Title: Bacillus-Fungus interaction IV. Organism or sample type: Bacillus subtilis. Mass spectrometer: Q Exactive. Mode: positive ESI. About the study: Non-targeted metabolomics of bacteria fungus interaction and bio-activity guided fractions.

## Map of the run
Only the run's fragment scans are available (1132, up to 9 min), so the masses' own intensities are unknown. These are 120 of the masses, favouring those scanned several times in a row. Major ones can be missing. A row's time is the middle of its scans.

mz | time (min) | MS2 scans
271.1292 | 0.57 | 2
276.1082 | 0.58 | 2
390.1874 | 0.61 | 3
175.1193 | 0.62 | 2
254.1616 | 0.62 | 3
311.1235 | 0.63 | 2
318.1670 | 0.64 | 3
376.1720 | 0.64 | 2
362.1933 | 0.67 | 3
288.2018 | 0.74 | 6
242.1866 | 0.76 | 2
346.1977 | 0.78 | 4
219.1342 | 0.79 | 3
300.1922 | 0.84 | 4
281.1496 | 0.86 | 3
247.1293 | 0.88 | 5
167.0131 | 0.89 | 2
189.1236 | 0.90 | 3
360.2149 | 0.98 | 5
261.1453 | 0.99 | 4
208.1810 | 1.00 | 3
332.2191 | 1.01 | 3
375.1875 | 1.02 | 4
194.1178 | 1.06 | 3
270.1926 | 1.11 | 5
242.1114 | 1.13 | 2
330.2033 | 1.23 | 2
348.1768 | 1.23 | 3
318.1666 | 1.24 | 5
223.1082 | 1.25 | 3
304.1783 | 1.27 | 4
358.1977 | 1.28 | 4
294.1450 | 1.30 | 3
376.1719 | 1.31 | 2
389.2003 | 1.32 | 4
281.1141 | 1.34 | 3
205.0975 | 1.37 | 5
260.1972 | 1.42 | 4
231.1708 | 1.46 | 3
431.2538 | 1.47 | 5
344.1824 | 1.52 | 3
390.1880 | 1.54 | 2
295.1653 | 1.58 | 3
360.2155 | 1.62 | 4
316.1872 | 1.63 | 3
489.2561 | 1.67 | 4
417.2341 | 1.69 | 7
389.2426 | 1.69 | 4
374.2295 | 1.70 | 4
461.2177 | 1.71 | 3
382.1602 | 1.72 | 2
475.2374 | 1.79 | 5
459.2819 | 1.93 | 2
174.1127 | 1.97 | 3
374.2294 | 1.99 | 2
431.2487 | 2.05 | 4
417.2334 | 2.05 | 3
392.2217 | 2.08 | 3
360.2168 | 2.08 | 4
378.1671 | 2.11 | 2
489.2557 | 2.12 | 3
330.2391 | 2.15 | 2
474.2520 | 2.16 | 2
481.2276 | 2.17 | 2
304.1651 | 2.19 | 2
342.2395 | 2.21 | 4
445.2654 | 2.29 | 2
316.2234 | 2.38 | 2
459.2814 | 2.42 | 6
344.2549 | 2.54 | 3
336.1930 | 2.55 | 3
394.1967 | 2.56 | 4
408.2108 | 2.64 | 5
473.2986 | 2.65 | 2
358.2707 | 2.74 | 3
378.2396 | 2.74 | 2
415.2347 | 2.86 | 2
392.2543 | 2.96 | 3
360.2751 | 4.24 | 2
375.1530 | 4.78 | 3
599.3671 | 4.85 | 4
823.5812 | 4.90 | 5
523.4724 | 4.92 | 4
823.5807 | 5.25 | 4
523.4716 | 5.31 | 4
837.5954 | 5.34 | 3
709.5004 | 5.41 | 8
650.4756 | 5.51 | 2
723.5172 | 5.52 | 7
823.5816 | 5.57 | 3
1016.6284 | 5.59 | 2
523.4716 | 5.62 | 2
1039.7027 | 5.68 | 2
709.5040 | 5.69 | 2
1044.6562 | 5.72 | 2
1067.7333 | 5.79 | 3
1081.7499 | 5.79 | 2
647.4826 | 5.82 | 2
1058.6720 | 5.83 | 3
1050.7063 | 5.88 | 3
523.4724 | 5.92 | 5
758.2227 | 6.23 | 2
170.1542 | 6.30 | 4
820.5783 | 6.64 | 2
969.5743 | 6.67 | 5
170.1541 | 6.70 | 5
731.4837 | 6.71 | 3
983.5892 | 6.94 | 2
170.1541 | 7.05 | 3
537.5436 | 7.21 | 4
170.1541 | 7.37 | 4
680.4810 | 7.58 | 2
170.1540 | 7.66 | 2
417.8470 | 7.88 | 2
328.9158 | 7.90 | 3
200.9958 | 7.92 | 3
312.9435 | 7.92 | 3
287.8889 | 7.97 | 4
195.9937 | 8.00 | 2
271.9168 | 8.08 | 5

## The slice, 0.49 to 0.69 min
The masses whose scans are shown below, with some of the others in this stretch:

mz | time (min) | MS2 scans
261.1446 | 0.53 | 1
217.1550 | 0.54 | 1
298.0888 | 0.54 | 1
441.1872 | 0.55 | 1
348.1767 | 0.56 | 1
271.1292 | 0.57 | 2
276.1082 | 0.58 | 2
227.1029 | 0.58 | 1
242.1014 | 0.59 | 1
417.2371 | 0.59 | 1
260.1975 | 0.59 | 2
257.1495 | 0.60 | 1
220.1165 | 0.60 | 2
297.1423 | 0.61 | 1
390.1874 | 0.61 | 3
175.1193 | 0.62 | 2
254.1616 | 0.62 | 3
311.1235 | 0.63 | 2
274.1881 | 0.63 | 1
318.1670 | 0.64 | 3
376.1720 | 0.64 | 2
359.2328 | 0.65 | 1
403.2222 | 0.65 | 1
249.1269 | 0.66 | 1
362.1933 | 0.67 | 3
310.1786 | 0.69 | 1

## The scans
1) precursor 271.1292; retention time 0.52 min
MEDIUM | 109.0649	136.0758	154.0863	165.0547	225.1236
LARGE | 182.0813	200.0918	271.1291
Ion C12H19N2O5+, likely [M+H]+ of C12H18N2O5; structure open. Estimated probability 0.97. Likely class: Carboxylic acids and derivatives.
Ranked candidates for C12H18N2O5 [M+H]+: Bacilysin, CC(N)C(=O)NC(CC1CCC(=O)C2OC12)C(=O)O, p=0.48 | CC(N)C(=O)OC(=O)C(N)CC1CCC(=O)C2OC12, p=0.06 | CC(N)C(=O)NC1(CC(=O)O)CCC2C(C(=O)O)C21, p=0.05 | something else, p=0.41
Assigned peaks: 271.1291 C12H19N2O5+ precursor | 225.1236 C11H17N2O3+ | 200.0918 C9H14NO4+ | 182.0813 C9H12NO3+ | 165.0547 C9H9O3+ | 154.0863 C8H12NO2+ | 136.0758 C8H10NO+ | 109.0649 C7H9O+

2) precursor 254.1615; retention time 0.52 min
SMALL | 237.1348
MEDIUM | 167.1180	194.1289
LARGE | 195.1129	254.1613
Tentatively Verpacamide A, NC(N)=NCCCC1NC(=O)C2CCCN2C1=O or a related isomer (C11H19N5O2, [M+H]+). Estimated probability 0.60. Likely class: Carboxylic acids and derivatives.
Assigned peaks: 254.1613 C11H20N5O2+ precursor | 237.1348 C11H17N4O2+ | 195.1129 C10H15N2O2+ | 194.1289 C10H16N3O+ | 167.1180 C9H15N2O+

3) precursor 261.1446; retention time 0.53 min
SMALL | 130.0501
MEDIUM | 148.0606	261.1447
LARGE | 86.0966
[M+H]+ of Leu-Glu (C11H20N2O5); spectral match. CC(C)CC(N)C(=O)NC(CCC(=O)O)C(=O)O Ambiguous: Isoleucylglutamate (CCC(C)C(N)C(=O)NC(CCC(=O)O)C(=O)O) fits too.
Assigned peaks: 261.1447 C11H21N2O5+ precursor | 148.0606 C5H10NO4+ | 130.0501 C5H8NO3+ | 86.0966 C5H12N+

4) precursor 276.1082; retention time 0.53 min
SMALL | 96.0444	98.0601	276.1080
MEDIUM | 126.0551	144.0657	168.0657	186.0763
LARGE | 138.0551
[M+H-H2O]+ of C11H19NO8, probably N-Acetylmuramic Acid, CC(=O)NC1C(O)OC(CO)C(O)C1OC(C)C(=O)O. Estimated probability 0.77. Likely class: Organooxygen compounds.
Ranked candidates: N-Acetylmuramic Acid, CC(=O)NC1C(O)OC(CO)C(O)C1OC(C)C(=O)O as [M+H-H2O]+, p=0.77 | CC(O)=NC1C2OCC(O2)C(O)C1OC(C)C(=O)O as [M+H]+, p=0.13 | something else, p=0.10
Assigned peaks: 276.1080 C11H18NO7+ precursor | 186.0763 C8H12NO4+ | 168.0657 C8H10NO3+ | 144.0657 C6H10NO3+ | 138.0551 C7H8NO2+ | 126.0551 C6H8NO2+ | 98.0601 C5H8NO+ | 96.0444 C5H6NO+

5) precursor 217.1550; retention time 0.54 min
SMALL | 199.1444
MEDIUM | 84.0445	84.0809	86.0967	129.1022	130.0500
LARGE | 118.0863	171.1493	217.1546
Ion C10H21N2O3+, likely [M+H]+ of C10H20N2O3; structure open. Estimated probability 0.99. Likely class: Carboxylic acids and derivatives.
Assigned peaks: 217.1546 C10H21N2O3+ precursor | 199.1444 C10H19N2O2+ | 171.1493 C9H19N2O+ | 130.0500 C5H8NO3+ | 129.1022 C6H13N2O+ | 118.0863 C5H12NO2+ | 86.0967 C5H12N+ | 84.0809 C5H10N+ | 84.0445 C4H6NO+

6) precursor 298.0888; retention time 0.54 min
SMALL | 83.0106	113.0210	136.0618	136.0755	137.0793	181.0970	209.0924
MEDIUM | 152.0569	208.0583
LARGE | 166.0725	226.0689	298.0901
Ion C11H17NNaO7+, likely [M+Na]+ of C11H17NO7; structure open.

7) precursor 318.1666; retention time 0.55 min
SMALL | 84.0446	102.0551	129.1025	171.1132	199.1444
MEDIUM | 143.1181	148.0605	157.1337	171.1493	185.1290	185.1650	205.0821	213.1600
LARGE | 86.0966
Ion C13H24N3O6+, likely [M+H]+ of C13H23N3O6; structure open. Estimated probability 1.00. Likely class: Polypeptides.
Assigned peaks: 213.1600 C11H21N2O2+ | 205.0821 C7H13N2O5+ | 199.1444 C10H19N2O2+ | 185.1650 C10H21N2O+ | 185.1290 C9H17N2O2+ | 171.1493 C9H19N2O+ | 171.1132 C8H15N2O2+ | 157.1337 C8H17N2O+ | 148.0605 C5H10NO4+ | 143.1181 C7H15N2O+ | 129.1025 C6H13N2O+ | 102.0551 C4H8NO2+ | 86.0966 C5H12N+ | 84.0446 C4H6NO+

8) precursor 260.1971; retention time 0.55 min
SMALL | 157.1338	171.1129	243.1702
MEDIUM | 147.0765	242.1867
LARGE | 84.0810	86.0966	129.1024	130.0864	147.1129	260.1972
Ion C12H26N3O3+, likely [M+H]+ of C12H25N3O3; structure open. Estimated probability 0.98. Likely class: Carboxylic acids and derivatives.
Ranked candidates for C12H25N3O3 [M+H]+: leucyllysine, CC(C)CC(N)C(=O)NC(CCCCN)C(=O)O, p=0.13 | isoleucyl-lysine, CCC(C)C(N)C(=O)NC(CCCCN)C(=O)O, p=0.04 | something else, p=0.83
Assigned peaks: 260.1972 C12H26N3O3+ precursor | 243.1702 C12H23N2O3+ | 242.1867 C12H24N3O2+ | 171.1129 C8H15N2O2+ | 157.1338 C8H17N2O+ | 147.1129 C6H15N2O2+ | 147.0765 C5H11N2O3+ | 130.0864 C6H12NO2+ | 129.1024 C6H13N2O+ | 86.0966 C5H12N+ | 84.0810 C5H10N+

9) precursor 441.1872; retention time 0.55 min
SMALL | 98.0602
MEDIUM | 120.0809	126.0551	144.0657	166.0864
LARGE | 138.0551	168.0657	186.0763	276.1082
Ion C20H29N2O9+, likely [M+H]+ of C20H28N2O9; structure open. Estimated probability 1.00.
Assigned peaks: 276.1082 C11H18NO7+ | 186.0763 C8H12NO4+ | 168.0657 C8H10NO3+ | 166.0864 C9H12NO2+ | 144.0657 C6H10NO3+ | 138.0551 C7H8NO2+ | 126.0551 C6H8NO2+ | 120.0809 C8H10N+ | 98.0602 C5H8NO+

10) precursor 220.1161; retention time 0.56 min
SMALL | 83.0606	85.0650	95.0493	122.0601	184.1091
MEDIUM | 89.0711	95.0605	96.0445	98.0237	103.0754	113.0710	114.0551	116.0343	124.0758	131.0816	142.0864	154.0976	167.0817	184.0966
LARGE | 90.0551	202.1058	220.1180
Tentatively pantothenic acid, CC(C)(CO)C(O)C(=O)NCCC(=O)O or a related isomer (C9H17NO5, [M+H]+). Estimated probability 0.52.
Assigned peaks: 220.1180 C9H18NO5+ precursor | 184.0966 C9H14NO3+ | 142.0864 C7H12NO2+ | 124.0758 C7H10NO+ | 122.0601 C7H8NO+ | 116.0343 C4H6NO3+ | 114.0551 C5H8NO2+ | 103.0754 C5H11O2+ | 98.0237 C4H4NO2+ | 96.0445 C5H6NO+ | 95.0493 C6H7O+ | 90.0551 C3H8NO2+ | 85.0650 C5H9O+

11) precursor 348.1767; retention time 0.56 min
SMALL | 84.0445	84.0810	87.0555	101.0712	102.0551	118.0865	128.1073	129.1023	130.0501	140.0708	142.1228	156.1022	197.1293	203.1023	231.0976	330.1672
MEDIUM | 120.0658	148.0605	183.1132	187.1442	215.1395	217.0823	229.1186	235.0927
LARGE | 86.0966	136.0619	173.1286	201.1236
Ion C14H26N3O7+, likely [M+H]+ of C14H25N3O7; structure open. Estimated probability 0.97. Likely class: Polypeptides.
Ranked candidates for C14H25N3O7 [M+H]+: Leu-Ser-Glu, CC(C)CC(N)C(=O)NC(CO)C(=O)NC(CCC(=O)O)C(=O)O, p=0.17 | something else, p=0.83
Assigned peaks: 330.1672 C14H24N3O6+ | 235.0927 C8H15N2O6+ | 231.0976 C9H15N2O5+ | 229.1186 C10H17N2O4+ | 217.0823 C8H13N2O5+ | 215.1395 C10H19N2O3+ | 203.1023 C8H15N2O4+ | 201.1236 C9H17N2O3+ | 197.1293 C10H17N2O2+ | 187.1442 C9H19N2O2+ | 183.1132 C9H15N2O2+ | 173.1286 C8H17N2O2+ | 156.1022 C8H14NO2+ | 148.0605 C5H10NO4+ | 142.1228 C8H16NO+ | 140.0708 C7H10NO2+ | 130.0501 C5H8NO3+ | 129.1023 C6H13N2O+ | 128.1073 C7H14NO+ | 120.0658 C4H10NO3+ | 118.0865 C5H12NO2+ | 102.0551 C4H8NO2+ | 101.0712 C4H9N2O+ | 87.0555 C3H7N2O+ | 86.0966 C5H12N+ | 84.0810 C5H10N+ | 84.0445 C4H6NO+

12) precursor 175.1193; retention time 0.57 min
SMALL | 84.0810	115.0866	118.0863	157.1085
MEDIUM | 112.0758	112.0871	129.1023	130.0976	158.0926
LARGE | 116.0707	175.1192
Ion formula C6H15N4O2+; adduct and structure open. Estimated probability 1.00. Likely class: Carboxylic acids and derivatives.
Assigned peaks: 175.1192 C6H15N4O2+ precursor | 158.0926 C6H12N3O2+ | 157.1085 C6H13N4O+ | 130.0976 C5H12N3O+ | 118.0863 C5H12NO2+ | 116.0707 C5H10NO2+ | 115.0866 C5H11N2O+ | 112.0871 C5H10N3+ | 84.0810 C5H10N+

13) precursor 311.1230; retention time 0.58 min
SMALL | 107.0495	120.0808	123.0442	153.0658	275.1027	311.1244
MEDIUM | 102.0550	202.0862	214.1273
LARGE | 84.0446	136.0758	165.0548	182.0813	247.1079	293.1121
C14H18N2O6, seen as [M+H]+. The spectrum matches alpha-Glutamyl-Tyrosine, NC(CCC(=O)O)C(O)=NC(Cc1ccc(O)cc1)C(=O)O (MSI level 2).
Assigned peaks: 311.1244 C14H19N2O6+ precursor | 247.1079 C13H15N2O3+ | 202.0862 C12H12NO2+ | 182.0813 C9H12NO3+ | 165.0548 C9H9O3+ (*C(Cc1ccc(O)cc1)C(=O)O) | 153.0658 C7H9N2O2+ | 136.0758 C8H10NO+ tyrosine immonium | 123.0442 C7H7O2+ | 120.0808 C8H10N+ phenylalanine immonium | 107.0495 C7H7O+ hydroxybenzyl | 102.0550 C4H8NO2+ (*C(N)CCC(=O)O) | 84.0446 C4H6NO+

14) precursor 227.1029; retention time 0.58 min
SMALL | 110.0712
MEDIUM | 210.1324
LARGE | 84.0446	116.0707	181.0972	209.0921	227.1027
C10H14N2O4, [M+H]+: PyroGlu-Pro or an isomer (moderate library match). O=C1CCC(C(=O)N2CCCC2C(=O)O)N1. (Organic acids and derivatives / Carboxylic acids and derivatives).
Assigned peaks: 227.1027 C10H15N2O4+ precursor | 209.0921 C10H13N2O3+ | 181.0972 C9H13N2O2+ | 116.0707 C5H10NO2+ | 84.0446 C4H6NO+

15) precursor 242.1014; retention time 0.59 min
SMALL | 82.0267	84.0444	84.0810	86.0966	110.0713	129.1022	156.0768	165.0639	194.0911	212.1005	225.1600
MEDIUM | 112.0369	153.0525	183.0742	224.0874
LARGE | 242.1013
Low-mass fragments fit 110.0713 C5H8N3+, 86.0966 C5H12N+, 84.0810 C5H10N+, 84.0444 C4H6NO+. No confident formula. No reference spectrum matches.

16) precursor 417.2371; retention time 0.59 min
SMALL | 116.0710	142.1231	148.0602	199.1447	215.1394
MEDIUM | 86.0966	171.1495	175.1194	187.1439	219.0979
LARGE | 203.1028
Low-mass fragments fit 171.1495 C9H19N2O+, 142.1231 C8H16NO+, 116.0710 C5H10NO2+, 86.0966 C5H12N+. Often a marker: 86.0966 (leucine or isoleucine immonium); isomers are possible. No confident formula. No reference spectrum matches.

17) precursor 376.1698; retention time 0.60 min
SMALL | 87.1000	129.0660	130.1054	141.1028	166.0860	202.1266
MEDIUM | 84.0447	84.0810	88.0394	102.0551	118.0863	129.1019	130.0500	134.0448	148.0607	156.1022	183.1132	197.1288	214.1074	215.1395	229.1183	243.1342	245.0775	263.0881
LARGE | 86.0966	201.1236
Ion C15H26N3O8+, likely [M+H]+ of C15H25N3O8; structure open. Estimated probability 0.94.
Ranked candidates for C15H25N3O8 [M+H]+: Asp-Ile-Glu, CCC(C)C(NC(=O)C(N)CC(=O)O)C(=O)NC(CCC(=O)O)C(=O)O, p=0.07 | Asp-Leu-Glu, CC(C)CC(NC(=O)C(N)CC(=O)O)C(=O)NC(CCC(=O)O)C(=O)O, p=0.05 | something else, p=0.88
Assigned peaks: 263.0881 C9H15N2O7+ | 245.0775 C9H13N2O6+ | 243.1342 C11H19N2O4+ | 229.1183 C10H17N2O4+ | 215.1395 C10H19N2O3+ | 214.1074 C10H16NO4+ | 201.1236 C9H17N2O3+ | 197.1288 C10H17N2O2+ | 183.1132 C9H15N2O2+ | 166.0860 C9H12NO2+ | 156.1022 C8H14NO2+ | 148.0607 C5H10NO4+ | 141.1028 C7H13N2O+ | 134.0448 C4H8NO4+ | 130.0500 C5H8NO3+ | 129.1019 C6H13N2O+ | 129.0660 C5H9N2O2+ | 118.0863 C5H12NO2+ | 102.0551 C4H8NO2+ | 88.0394 C3H6NO2+ | 86.0966 C5H12N+ | 84.0810 C5H10N+ | 84.0447 C4H6NO+

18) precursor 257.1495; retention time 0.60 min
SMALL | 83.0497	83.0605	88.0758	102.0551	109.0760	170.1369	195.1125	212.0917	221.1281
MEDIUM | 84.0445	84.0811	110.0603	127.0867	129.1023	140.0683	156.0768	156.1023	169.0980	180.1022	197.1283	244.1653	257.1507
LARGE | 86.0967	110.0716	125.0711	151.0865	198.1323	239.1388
Best ion formula, uncertain: C12H21N2O4+. Estimated probability 0.69.
Assigned peaks: 257.1507 C12H21N2O4+ precursor | 239.1388 C12H19N2O3+ | 221.1281 C12H17N2O2+ | 212.0917 C10H14NO4+ | 197.1283 C10H17N2O2+ | 195.1125 C10H15N2O2+ | 180.1022 C10H14NO2+ | 169.0980 C8H13N2O2+ | 156.1023 C8H14NO2+ | 151.0865 C8H11N2O+ | 129.1023 C6H13N2O+ | 127.0867 C6H11N2O+ | 125.0711 C6H9N2O+ | 110.0603 C6H8NO+ | 109.0760 C6H9N2+ | 102.0551 C4H8NO2+ | 88.0758 C4H10NO+ | 86.0967 C5H12N+ | 84.0811 C5H10N+ | 84.0445 C4H6NO+ | 83.0605 C4H7N2+ | 83.0497 C5H7O+

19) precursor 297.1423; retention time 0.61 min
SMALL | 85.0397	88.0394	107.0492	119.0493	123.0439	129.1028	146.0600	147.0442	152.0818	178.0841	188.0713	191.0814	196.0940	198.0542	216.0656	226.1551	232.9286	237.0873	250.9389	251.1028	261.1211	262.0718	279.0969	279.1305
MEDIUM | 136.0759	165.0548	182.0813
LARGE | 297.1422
Best ion formula, uncertain: C12H22N2NaO5+. Another ion of the same compound would help confirm this. Estimated probability 0.61.
Assigned peaks: 297.1422 C12H22N2NaO5+ precursor | 196.0940 C8H15NNaO3+ | 191.0814 C10H11N2O2+ | 188.0713 C11H10NO2+ | 182.0813 C9H12NO3+ | 178.0841 C8H13NNaO2+ | 165.0548 C9H9O3+ | 147.0442 C9H7O2+ | 146.0600 C9H8NO+ | 136.0759 C8H10NO+ | 129.1028 C6H13N2O+ | 123.0439 C7H7O2+ | 119.0493 C8H7O+ | 107.0492 C7H7O+ | 88.0394 C3H6NO2+ | 85.0397 C3H5N2O+

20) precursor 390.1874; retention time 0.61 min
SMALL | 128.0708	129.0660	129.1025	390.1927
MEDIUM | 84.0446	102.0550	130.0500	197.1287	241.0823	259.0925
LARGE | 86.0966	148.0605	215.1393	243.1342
Tentatively Leu-Glu-Glu, CC(C)CC(N)C(=O)NC(CCC(=O)O)C(=O)NC(CCC(=O)O)C(=O)O or a related isomer (C16H27N3O8, [M+H]+). Estimated probability 0.52. Likely class: Polypeptides.
Ranked candidates for C16H27N3O8 [M+H]+: Leu-Glu-Glu, CC(C)CC(N)C(=O)NC(CCC(=O)O)C(=O)NC(CCC(=O)O)C(=O)O, p=0.40 | Ile-Glu-Glu, CCC(C)C(N)C(=O)NC(CCC(=O)O)C(=O)NC(CCC(=O)O)C(=O)O, p=0.06 | something else, p=0.54
Assigned peaks: 259.0925 C10H15N2O6+ | 243.1342 C11H19N2O4+ | 241.0823 C10H13N2O5+ | 215.1393 C10H19N2O3+ | 197.1287 C10H17N2O2+ | 148.0605 C5H10NO4+ | 130.0500 C5H8NO3+ | 129.1025 C6H13N2O+ | 129.0660 C5H9N2O2+ | 128.0708 C6H10NO2+ | 102.0550 C4H8NO2+ | 86.0966 C5H12N+ | 84.0446 C4H6NO+

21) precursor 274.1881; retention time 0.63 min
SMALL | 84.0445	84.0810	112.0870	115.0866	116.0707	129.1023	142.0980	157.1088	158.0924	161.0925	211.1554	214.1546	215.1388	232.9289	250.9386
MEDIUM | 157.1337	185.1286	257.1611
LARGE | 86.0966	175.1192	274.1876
Ion C11H24N5O3+, likely [M+H]+ of C11H23N5O3; structure open. Estimated probability 0.98. Likely class: Carboxylic acids and derivatives.
Assigned peaks: 274.1876 C11H24N5O3+ precursor | 257.1611 C11H21N4O3+ | 215.1388 C10H19N2O3+ | 214.1546 C10H20N3O2+ | 211.1554 C10H19N4O+ | 185.1286 C9H17N2O2+ | 175.1192 C6H15N4O2+ | 161.0925 C6H13N2O3+ | 158.0924 C6H12N3O2+ | 157.1337 C8H17N2O+ | 157.1088 C6H13N4O+ | 142.0980 C6H12N3O+ | 129.1023 C6H13N2O+ | 116.0707 C5H10NO2+ | 115.0866 C5H11N2O+ | 112.0870 C5H10N3+ | 86.0966 C5H12N+ | 84.0810 C5H10N+ | 84.0445 C4H6NO+

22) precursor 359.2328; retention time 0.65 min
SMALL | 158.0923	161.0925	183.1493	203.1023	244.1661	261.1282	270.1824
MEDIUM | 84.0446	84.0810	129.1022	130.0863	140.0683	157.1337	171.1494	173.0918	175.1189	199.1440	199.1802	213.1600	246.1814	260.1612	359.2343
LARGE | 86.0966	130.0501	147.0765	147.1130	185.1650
Low-mass fragments fit 173.0918 C7H13N2O3+, 171.1494 C9H19N2O+, 161.0925 C6H13N2O3+, 158.0923 C6H12N3O2+, 157.1337 C8H17N2O+, 147.1130 C6H15N2O2+, 147.0765 C5H11N2O3+, 130.0863 C6H12NO2+, 130.0501 C5H8NO3+, 129.1022 C6H13N2O+, 86.0966 C5H12N+, 84.0810 C5H10N+, 84.0446 C4H6NO+. Often a marker: 86.0966 (leucine or isoleucine immonium), 84.0810 (lysine or pipecolate immonium); isomers are possible. Formula candidates: C21H31N2O3+ 0.44. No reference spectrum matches.

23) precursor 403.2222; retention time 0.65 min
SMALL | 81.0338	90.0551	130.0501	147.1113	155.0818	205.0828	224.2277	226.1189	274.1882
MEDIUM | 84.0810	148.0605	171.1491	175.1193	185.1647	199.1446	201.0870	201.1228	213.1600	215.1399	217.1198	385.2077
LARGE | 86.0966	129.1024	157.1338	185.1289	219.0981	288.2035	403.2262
Formula candidates: C22H31N2O5+ 0.55. If right, neutral C22H30N2O5, [M+H]+. Under C22H31N2O5+: fragment formulas: 219.0981 C8H15N2O5+, 215.1399 C10H19N2O3+, 213.1600 C11H21N2O2+, 205.0828 C7H13N2O5+, 201.1228 C9H17N2O3+, 201.0870 C8H13N2O4+, 199.1446 C10H19N2O2+, 185.1647 C10H21N2O+, 185.1289 C9H17N2O2+, 171.1491 C9H19N2O+, 157.1338 C8H17N2O+, 155.0818 C7H11N2O2+, 148.0605 C5H10NO4+, 130.0501 C5H8NO3+, 129.1024 C6H13N2O+, 90.0551 C3H8NO2+, 86.0966 C5H12N+, 84.0810 C5H10N+, 81.0338 C5H5O+. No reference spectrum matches.

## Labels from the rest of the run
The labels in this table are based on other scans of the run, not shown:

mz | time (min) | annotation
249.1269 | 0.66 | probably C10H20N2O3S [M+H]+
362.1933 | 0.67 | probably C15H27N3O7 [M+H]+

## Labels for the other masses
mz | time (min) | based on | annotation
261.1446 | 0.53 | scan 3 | putatively Leu-Glu or an isomer, C11H20N2O5 [M+H]+
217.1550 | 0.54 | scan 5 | probably C10H20N2O3 [M+H]+
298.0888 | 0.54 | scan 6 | probably C11H17NO7 [M+Na]+
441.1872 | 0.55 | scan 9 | probably C20H28N2O9 [M+H]+
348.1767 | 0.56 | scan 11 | probably C14H25N3O7 [M+H]+
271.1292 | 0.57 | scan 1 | probably C12H18N2O5 [M+H]+
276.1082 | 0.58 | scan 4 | likely N-Acetylmuramic Acid, C11H19NO8 [M+H-H2O]+
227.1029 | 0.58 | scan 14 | tentatively PyroGlu-Pro or an isomer, C10H14N2O4 [M+H]+
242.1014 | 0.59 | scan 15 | not assigned
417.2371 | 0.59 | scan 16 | not assigned
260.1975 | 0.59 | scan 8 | probably C12H25N3O3 [M+H]+
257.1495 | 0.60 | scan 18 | tentatively C12H21N2O4+
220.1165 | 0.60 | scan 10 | tentatively pantothenic acid or an isomer, C9H17NO5 [M+H]+
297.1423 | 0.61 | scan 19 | tentatively C12H22N2NaO5+
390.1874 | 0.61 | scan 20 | tentatively Leu-Glu-Glu or an isomer, C16H27N3O8 [M+H]+
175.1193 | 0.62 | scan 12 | C6H15N4O2+
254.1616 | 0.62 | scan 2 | tentatively Verpacamide A or an isomer, C11H19N5O2 [M+H]+
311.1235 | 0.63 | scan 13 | putatively alpha-Glutamyl-Tyrosine, C14H18N2O6 [M+H]+
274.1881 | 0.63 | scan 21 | probably C11H23N5O3 [M+H]+
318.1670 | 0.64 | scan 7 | probably C13H23N3O6 [M+H]+
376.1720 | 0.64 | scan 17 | probably C15H25N3O8 [M+H]+
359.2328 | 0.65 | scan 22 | not assigned
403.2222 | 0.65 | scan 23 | not assigned
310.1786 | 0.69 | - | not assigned